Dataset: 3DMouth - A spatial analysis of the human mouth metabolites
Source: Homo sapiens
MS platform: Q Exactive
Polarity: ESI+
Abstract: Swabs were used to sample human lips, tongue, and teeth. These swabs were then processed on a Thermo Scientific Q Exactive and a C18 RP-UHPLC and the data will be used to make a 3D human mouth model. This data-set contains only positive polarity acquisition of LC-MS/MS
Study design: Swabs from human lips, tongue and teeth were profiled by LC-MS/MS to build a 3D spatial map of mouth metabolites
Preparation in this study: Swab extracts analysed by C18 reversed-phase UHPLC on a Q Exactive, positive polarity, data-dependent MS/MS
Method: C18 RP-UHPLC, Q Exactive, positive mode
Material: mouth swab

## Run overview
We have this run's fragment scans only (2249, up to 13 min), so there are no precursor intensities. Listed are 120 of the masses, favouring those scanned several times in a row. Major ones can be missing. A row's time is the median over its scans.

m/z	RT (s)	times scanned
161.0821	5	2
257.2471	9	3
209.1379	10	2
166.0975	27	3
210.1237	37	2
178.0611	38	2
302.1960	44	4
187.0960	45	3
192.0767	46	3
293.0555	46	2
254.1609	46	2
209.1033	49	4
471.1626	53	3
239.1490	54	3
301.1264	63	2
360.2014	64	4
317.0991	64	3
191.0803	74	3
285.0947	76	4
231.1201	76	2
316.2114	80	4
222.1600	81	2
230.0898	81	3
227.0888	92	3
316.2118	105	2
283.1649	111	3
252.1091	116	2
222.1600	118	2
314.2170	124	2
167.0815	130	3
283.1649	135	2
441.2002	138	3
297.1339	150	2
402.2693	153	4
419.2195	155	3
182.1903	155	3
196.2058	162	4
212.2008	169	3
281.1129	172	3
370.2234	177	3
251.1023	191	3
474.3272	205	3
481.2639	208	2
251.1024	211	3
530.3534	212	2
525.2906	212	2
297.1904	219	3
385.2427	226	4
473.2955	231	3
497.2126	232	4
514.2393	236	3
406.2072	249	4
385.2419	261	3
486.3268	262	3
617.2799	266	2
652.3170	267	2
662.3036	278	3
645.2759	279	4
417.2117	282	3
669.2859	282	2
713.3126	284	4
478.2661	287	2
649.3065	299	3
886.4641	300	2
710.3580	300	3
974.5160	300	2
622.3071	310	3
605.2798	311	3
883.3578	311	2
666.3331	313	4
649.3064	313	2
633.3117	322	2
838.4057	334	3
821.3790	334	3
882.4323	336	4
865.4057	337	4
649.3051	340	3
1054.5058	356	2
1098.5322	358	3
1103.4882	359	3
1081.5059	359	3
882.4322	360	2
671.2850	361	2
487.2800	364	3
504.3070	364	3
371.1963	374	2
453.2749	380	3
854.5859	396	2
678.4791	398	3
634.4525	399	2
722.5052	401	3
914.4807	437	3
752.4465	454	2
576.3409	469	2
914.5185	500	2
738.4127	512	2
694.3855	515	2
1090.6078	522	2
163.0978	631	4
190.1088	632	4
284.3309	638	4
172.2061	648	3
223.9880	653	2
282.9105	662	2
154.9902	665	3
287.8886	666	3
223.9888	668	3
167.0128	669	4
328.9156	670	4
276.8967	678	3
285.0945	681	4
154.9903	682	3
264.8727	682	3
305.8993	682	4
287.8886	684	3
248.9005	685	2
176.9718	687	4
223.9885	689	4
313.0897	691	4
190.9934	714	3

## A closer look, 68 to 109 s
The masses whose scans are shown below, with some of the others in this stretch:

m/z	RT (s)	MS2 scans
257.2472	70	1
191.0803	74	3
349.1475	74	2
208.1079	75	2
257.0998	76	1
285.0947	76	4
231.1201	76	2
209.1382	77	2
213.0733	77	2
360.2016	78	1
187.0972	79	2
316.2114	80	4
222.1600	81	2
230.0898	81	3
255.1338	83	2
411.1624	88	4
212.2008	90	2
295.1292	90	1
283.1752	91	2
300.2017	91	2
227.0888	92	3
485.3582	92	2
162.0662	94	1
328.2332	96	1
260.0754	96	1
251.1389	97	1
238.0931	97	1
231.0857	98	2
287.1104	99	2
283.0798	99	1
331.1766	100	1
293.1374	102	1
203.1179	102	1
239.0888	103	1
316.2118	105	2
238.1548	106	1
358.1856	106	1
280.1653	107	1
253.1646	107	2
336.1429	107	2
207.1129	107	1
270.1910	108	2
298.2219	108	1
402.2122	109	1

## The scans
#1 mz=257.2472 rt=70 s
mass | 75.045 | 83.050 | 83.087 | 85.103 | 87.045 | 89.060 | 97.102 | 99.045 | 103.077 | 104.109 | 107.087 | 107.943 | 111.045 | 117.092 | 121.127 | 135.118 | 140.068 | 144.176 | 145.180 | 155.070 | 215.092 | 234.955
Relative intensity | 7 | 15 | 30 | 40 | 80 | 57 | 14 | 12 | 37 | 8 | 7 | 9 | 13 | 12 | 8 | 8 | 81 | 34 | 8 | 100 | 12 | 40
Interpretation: C16H33O2+; most likely C16H32O2 as [M+H]+. No structure assigned.

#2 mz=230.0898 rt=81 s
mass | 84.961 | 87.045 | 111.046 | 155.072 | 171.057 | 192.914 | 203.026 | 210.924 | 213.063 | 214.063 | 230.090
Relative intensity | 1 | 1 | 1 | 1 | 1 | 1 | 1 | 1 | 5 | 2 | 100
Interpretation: Composition C10H13N3NaO2+; not identified further. Another ion of the same compound would help confirm this.
Peak assignments: 87.045: C4H7O2+; 111.046: C6H7O2+; 171.057: C10H7N2O+; 213.063: C10H10N2NaO2+ loss of NH3; 230.090: precursor

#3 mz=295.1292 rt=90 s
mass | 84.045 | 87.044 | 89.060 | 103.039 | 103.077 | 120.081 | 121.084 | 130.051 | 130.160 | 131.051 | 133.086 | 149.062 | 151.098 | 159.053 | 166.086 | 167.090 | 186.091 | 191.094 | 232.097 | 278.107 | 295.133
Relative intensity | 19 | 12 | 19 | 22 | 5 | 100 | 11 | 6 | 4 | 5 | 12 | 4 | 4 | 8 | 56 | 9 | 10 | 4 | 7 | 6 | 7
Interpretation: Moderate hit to Glutamylphenylalanine, NC(CCC(=O)NC(Cc1ccccc1)C(=O)O)C(=O)O; C14H18N2O5 as [M+H]+. The formula is firmer than the structure.
Peak assignments: 84.045: C4H6NO+; 120.081: C8H10N+; 130.051: C5H8NO3+; 131.051: C9H7O+; 166.086: C9H12NO2+; 186.091: C12H12NO+; 232.097: C13H14NO3+ loss of CH5NO2; 295.133: precursor

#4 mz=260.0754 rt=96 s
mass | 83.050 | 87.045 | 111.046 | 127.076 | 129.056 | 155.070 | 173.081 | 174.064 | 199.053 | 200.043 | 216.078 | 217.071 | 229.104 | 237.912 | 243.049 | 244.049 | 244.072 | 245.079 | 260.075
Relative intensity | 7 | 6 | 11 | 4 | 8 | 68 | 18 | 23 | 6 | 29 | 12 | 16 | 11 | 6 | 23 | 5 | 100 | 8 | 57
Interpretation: C9H11N5NaO3+; most likely C9H11N5O3 as [M+Na]+. No structure assigned. A better scan would help confirm this.
Peak assignments: 83.050: C5H7O+; 87.045: C4H7O2+; 111.046: C6H7O2+; 200.043: C8H7N3NaO2+ loss of CH4N2O; 217.071: C8H10N4NaO2+ loss of HNCO; 243.049: C9H8N4NaO3+ loss of NH3; 260.075: precursor

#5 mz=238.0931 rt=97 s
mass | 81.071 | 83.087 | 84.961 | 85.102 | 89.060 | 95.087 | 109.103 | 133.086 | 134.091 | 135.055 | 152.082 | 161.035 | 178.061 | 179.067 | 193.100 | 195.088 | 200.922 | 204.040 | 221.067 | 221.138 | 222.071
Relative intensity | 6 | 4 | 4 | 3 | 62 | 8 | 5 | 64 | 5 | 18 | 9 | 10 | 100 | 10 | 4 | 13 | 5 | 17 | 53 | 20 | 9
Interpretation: Appears at about the same time as scan 4, and together they fit one molecule, C9H11N5O3, as [M+Na]+ there and [M+H]+ here. That would make the ion C9H12N5O3+.
Peak assignments: 81.071: C6H9+; 83.087: C6H11+; 89.060: C4H9O2+; 135.055: C7H7N2O+; 152.082: C7H10N3O+ loss of C2H2N2O2; 161.035: C8H5N2O2+ loss of CH7N3O; 178.061: C8H8N3O2+ loss of CH4N2O; 195.088: C8H11N4O2+ loss of HNCO; 221.067: C9H9N4O3+ loss of NH3

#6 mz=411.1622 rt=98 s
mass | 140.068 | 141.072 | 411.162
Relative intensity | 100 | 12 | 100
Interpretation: Composition C18H28NaO9+; not identified further. Another ion of the same compound would help confirm this. Much of the strong signal is not assigned to this ion.

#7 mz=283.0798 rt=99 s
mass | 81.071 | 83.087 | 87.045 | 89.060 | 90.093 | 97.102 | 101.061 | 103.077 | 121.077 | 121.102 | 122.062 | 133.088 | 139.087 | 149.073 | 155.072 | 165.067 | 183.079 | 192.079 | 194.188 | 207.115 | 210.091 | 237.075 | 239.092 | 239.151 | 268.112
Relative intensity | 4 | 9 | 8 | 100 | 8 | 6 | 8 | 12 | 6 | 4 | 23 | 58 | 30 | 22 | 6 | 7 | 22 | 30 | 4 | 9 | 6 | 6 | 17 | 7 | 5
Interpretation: Fragments with one fitting formula: 103.077 C5H11O2+, 101.061 C5H9O2+, 97.102 C7H13+, 90.093 C4H12NO+, 89.060 C4H9O2+, 87.045 C4H7O2+, 83.087 C6H11+. Possible markers: 89.060 (polyethylene glycol unit).

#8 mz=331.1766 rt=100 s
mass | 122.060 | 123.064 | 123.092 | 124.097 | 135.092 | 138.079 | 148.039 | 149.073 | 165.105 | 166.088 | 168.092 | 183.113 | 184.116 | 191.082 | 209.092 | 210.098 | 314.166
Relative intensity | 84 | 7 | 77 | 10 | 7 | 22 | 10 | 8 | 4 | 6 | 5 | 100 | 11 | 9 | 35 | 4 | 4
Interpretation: Fragments with one fitting formula: 135.092 C8H11N2+, 123.092 C7H11N2+.

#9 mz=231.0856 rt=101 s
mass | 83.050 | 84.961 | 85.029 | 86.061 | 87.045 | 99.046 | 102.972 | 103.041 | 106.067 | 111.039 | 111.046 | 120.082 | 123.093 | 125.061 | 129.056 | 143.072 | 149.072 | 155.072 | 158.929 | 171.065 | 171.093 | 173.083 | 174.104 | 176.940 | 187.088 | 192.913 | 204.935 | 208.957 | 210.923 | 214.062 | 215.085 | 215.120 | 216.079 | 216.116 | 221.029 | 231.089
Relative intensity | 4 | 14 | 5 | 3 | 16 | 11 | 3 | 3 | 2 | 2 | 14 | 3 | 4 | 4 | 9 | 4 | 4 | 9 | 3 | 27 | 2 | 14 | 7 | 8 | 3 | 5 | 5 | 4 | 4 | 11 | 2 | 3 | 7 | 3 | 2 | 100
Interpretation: Precursor loses C2H4O2 to 171.065. Fragments with one fitting formula: 125.061 C7H9O2+, 123.093 C7H11N2+, 87.045 C4H7O2+, 86.061 C4H8NO+, 85.029 C4H5O2+, 83.050 C5H7O+.

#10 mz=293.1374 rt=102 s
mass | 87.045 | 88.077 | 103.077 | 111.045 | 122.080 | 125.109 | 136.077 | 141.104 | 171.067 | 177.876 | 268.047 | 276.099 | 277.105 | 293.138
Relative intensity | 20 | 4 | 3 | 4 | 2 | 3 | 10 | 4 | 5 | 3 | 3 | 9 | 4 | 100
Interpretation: Fragments with one fitting formula: 141.104 C7H13N2O+, 136.077 C8H10NO+, 125.109 C7H13N2+, 103.077 C5H11O2+, 88.077 C4H10NO+, 87.045 C4H7O2+. Possible markers: 136.077 (tyrosine immonium).

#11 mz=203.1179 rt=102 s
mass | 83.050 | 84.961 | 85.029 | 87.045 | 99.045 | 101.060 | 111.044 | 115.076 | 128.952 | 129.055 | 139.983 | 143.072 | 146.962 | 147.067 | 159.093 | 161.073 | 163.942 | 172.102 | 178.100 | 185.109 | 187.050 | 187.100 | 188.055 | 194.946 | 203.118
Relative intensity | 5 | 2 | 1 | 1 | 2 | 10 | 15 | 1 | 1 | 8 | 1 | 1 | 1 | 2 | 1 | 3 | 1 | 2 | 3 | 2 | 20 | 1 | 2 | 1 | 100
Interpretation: Composition C12H15N2O+; not identified further. A better scan would help confirm this.

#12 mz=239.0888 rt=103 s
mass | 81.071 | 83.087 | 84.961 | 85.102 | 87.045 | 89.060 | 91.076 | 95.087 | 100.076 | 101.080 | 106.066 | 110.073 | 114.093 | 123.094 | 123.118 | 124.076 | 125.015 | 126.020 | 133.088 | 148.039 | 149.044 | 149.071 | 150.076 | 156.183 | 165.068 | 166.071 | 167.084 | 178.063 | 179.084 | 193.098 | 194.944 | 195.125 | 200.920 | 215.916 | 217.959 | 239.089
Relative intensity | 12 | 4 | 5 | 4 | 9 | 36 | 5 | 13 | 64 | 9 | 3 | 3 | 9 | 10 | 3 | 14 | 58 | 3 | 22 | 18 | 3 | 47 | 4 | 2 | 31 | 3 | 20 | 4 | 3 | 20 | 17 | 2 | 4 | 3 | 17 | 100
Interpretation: Best ion formula, uncertain: C10H16NaO5+. Another ion of the same compound would help confirm this. Much of the strong signal is not assigned to this ion.

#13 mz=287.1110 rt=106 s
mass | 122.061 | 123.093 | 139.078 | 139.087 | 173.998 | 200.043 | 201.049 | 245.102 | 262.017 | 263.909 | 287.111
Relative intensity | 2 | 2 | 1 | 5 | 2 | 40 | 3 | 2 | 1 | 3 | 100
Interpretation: C12H16N4NaO3+; most likely C12H16N4O3 as [M+Na]+. No structure assigned. Another ion of the same compound would help confirm this.
Peak assignments: 122.061: C7H8NO+; 123.093: C7H11N2+; 139.087: C7H11N2O+; 200.043: C8H7N3NaO2+ loss of C4H9NO; 245.102: C10H14N4NaO2+ loss of C2H2O; 287.111: precursor

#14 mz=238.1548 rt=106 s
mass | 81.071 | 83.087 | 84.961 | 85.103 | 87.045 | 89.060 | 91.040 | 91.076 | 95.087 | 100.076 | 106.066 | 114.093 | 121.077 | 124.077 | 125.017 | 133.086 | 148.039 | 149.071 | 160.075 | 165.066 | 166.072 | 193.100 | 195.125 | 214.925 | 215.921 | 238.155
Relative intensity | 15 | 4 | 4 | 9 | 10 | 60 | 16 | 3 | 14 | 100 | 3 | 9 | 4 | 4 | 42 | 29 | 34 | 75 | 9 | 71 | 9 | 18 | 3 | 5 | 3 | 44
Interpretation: Fragments with one fitting formula: 114.093 C6H12NO+, 95.087 C7H11+, 89.060 C4H9O2+, 87.045 C4H7O2+, 85.103 C6H13+, 81.071 C6H9+. Possible markers: 89.060 (polyethylene glycol unit).

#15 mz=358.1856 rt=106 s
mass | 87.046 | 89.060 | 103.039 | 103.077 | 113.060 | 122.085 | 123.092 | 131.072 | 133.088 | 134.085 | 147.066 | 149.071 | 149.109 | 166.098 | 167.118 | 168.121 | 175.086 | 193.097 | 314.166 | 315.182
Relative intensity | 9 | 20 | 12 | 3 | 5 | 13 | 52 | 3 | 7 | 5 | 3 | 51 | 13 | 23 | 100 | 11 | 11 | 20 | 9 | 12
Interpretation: C18H24N5O3+; most likely C18H23N5O3 as [M+H]+. No structure assigned.
Peak assignments: 87.046: C4H7O2+; 103.039: C4H7O3+; 113.060: C6H9O2+; 123.092: C7H11N2+; 149.071: C8H9N2O+; 166.098: C8H12N3O+; 167.118: C9H15N2O+; 175.086: C10H11N2O+; 193.097: C10H13N2O2+; 315.182: C17H23N4O2+ loss of HNCO

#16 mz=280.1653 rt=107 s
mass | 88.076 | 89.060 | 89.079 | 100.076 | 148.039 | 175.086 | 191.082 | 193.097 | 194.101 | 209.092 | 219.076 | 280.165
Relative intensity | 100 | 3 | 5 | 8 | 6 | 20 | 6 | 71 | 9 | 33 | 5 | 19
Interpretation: C14H22N3O3+; most likely C14H21N3O3 as [M+H]+. No structure assigned.
Peak assignments: 88.076: C4H10NO+; 100.076: C5H10NO+; 148.039: C8H6NO2+; 175.086: C10H11N2O+; 191.082: C10H11N2O2+ loss of C4H11NO; 193.097: C10H13N2O2+ loss of C4H9NO; 209.092: C10H13N2O3+ loss of C4H9N; 280.165: precursor

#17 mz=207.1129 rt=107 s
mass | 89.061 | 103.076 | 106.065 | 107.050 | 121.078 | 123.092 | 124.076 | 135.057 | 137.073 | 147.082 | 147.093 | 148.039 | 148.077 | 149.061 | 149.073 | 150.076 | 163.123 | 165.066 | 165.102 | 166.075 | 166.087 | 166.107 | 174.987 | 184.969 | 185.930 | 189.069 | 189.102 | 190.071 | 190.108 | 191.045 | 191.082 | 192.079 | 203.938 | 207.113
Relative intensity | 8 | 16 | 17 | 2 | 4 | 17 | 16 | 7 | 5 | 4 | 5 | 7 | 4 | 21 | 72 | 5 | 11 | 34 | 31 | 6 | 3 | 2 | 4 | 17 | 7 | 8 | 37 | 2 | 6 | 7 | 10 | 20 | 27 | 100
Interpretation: C11H15N2O2+; most likely C11H14N2O2 as [M+H]+. No structure assigned.
Peak assignments: 103.076: C5H11O2+; 106.065: C7H8N+; 121.078: C7H9N2+ loss of C4H6O2; 123.092: C7H11N2+ loss of C4H4O2; 124.076: C7H10NO+ loss of C4H5NO; 135.057: C7H7N2O+ loss of C4H8O; 147.082: C10H11O+ loss of CH4N2O; 148.039: C8H6NO2+ loss of C3H9N; 148.077: C9H10NO+ loss of C2H5NO; 149.061: C9H9O2+ loss of C2H6N2; 163.123: C10H15N2+ loss of CO2; 165.066: C8H9N2O2+ loss of C3H6; 165.102: C9H13N2O+ loss of C2H2O; 189.102: C11H13N2O+ loss of H2O; 191.082: C10H11N2O2+ loss of CH4; 207.113: precursor

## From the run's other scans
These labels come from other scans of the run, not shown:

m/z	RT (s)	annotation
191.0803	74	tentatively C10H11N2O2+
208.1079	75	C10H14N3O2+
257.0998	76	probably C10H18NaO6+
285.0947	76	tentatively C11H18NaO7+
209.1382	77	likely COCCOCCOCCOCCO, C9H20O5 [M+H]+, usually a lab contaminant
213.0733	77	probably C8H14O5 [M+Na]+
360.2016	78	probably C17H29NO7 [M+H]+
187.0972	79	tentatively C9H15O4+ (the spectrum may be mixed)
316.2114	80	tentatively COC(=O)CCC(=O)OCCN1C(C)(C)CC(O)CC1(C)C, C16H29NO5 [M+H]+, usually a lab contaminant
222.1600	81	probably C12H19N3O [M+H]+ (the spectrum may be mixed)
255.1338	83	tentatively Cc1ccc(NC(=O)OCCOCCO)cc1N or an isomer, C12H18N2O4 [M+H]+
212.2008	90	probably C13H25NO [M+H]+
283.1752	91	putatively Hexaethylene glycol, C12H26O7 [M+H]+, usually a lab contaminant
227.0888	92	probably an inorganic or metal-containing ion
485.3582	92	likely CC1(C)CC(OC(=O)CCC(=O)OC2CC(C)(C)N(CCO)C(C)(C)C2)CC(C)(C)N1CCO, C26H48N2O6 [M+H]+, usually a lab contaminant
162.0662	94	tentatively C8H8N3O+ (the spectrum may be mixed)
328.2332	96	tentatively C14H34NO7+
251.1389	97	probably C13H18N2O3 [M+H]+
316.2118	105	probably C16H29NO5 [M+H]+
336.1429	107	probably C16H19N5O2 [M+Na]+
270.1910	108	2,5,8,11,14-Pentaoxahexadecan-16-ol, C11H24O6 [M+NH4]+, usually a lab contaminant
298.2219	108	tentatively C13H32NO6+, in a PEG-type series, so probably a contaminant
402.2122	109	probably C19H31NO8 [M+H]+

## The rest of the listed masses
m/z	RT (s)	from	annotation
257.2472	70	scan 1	probably C16H32O2 [M+H]+
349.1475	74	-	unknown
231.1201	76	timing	probably [M+Na]+ of the molecule that gives 209.1382 (likely COCCOCCOCCOCCO), usually a lab contaminant
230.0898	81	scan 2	probably C10H13N3NaO2+
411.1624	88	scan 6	probably C18H28NaO9+ (the spectrum may be mixed)
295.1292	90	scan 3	tentatively Glutamylphenylalanine or an isomer, C14H18N2O5 [M+H]+
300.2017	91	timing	probably [M+NH4]+ of the molecule that gives 283.1752 (putatively Hexaethylene glycol), usually a lab contaminant
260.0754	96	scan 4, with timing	probably [M+Na]+ of the molecule that gives 238.0931 (C9H11N5O3)
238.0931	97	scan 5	probably C9H11N5O3 [M+H]+
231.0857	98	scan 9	unknown
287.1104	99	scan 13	probably C12H16N4O3 [M+Na]+
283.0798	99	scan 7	unknown
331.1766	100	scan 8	unknown
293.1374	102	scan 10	unknown
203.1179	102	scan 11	probably C12H15N2O+
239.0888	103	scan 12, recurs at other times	tentatively C10H16NaO5+ (the spectrum may be mixed) (perhaps background, or a peak's tail)
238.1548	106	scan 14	unknown
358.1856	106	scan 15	probably C18H23N5O3 [M+H]+
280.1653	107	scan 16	probably C14H21N3O3 [M+H]+
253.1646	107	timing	probably [M+H]+ of the molecule that gives 270.1910 (2,5,8,11,14-Pentaoxahexadecan-16-ol), usually a lab contaminant
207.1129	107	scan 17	probably C11H14N2O2 [M+H]+

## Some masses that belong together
- At 77 s, 2 masses probably come from one molecule, likely COCCOCCOCCOCCO (C9H20O5), usually a lab contaminant: 209.1382 [M+H]+ and 231.1201 [M+Na]+.
- At 91 s, 2 masses probably come from one molecule, putatively Hexaethylene glycol (C12H26O7), usually a lab contaminant: 283.1752 [M+H]+ and 300.2017 [M+NH4]+.
- At 97 s, 2 masses probably come from one molecule, C9H11N5O3: 238.0931 [M+H]+ and 260.0754 [M+Na]+.
- At 108 s, 2 masses probably come from one molecule, 2,5,8,11,14-Pentaoxahexadecan-16-ol (C11H24O6), usually a lab contaminant: 270.1910 [M+NH4]+ and 253.1646 [M+H]+.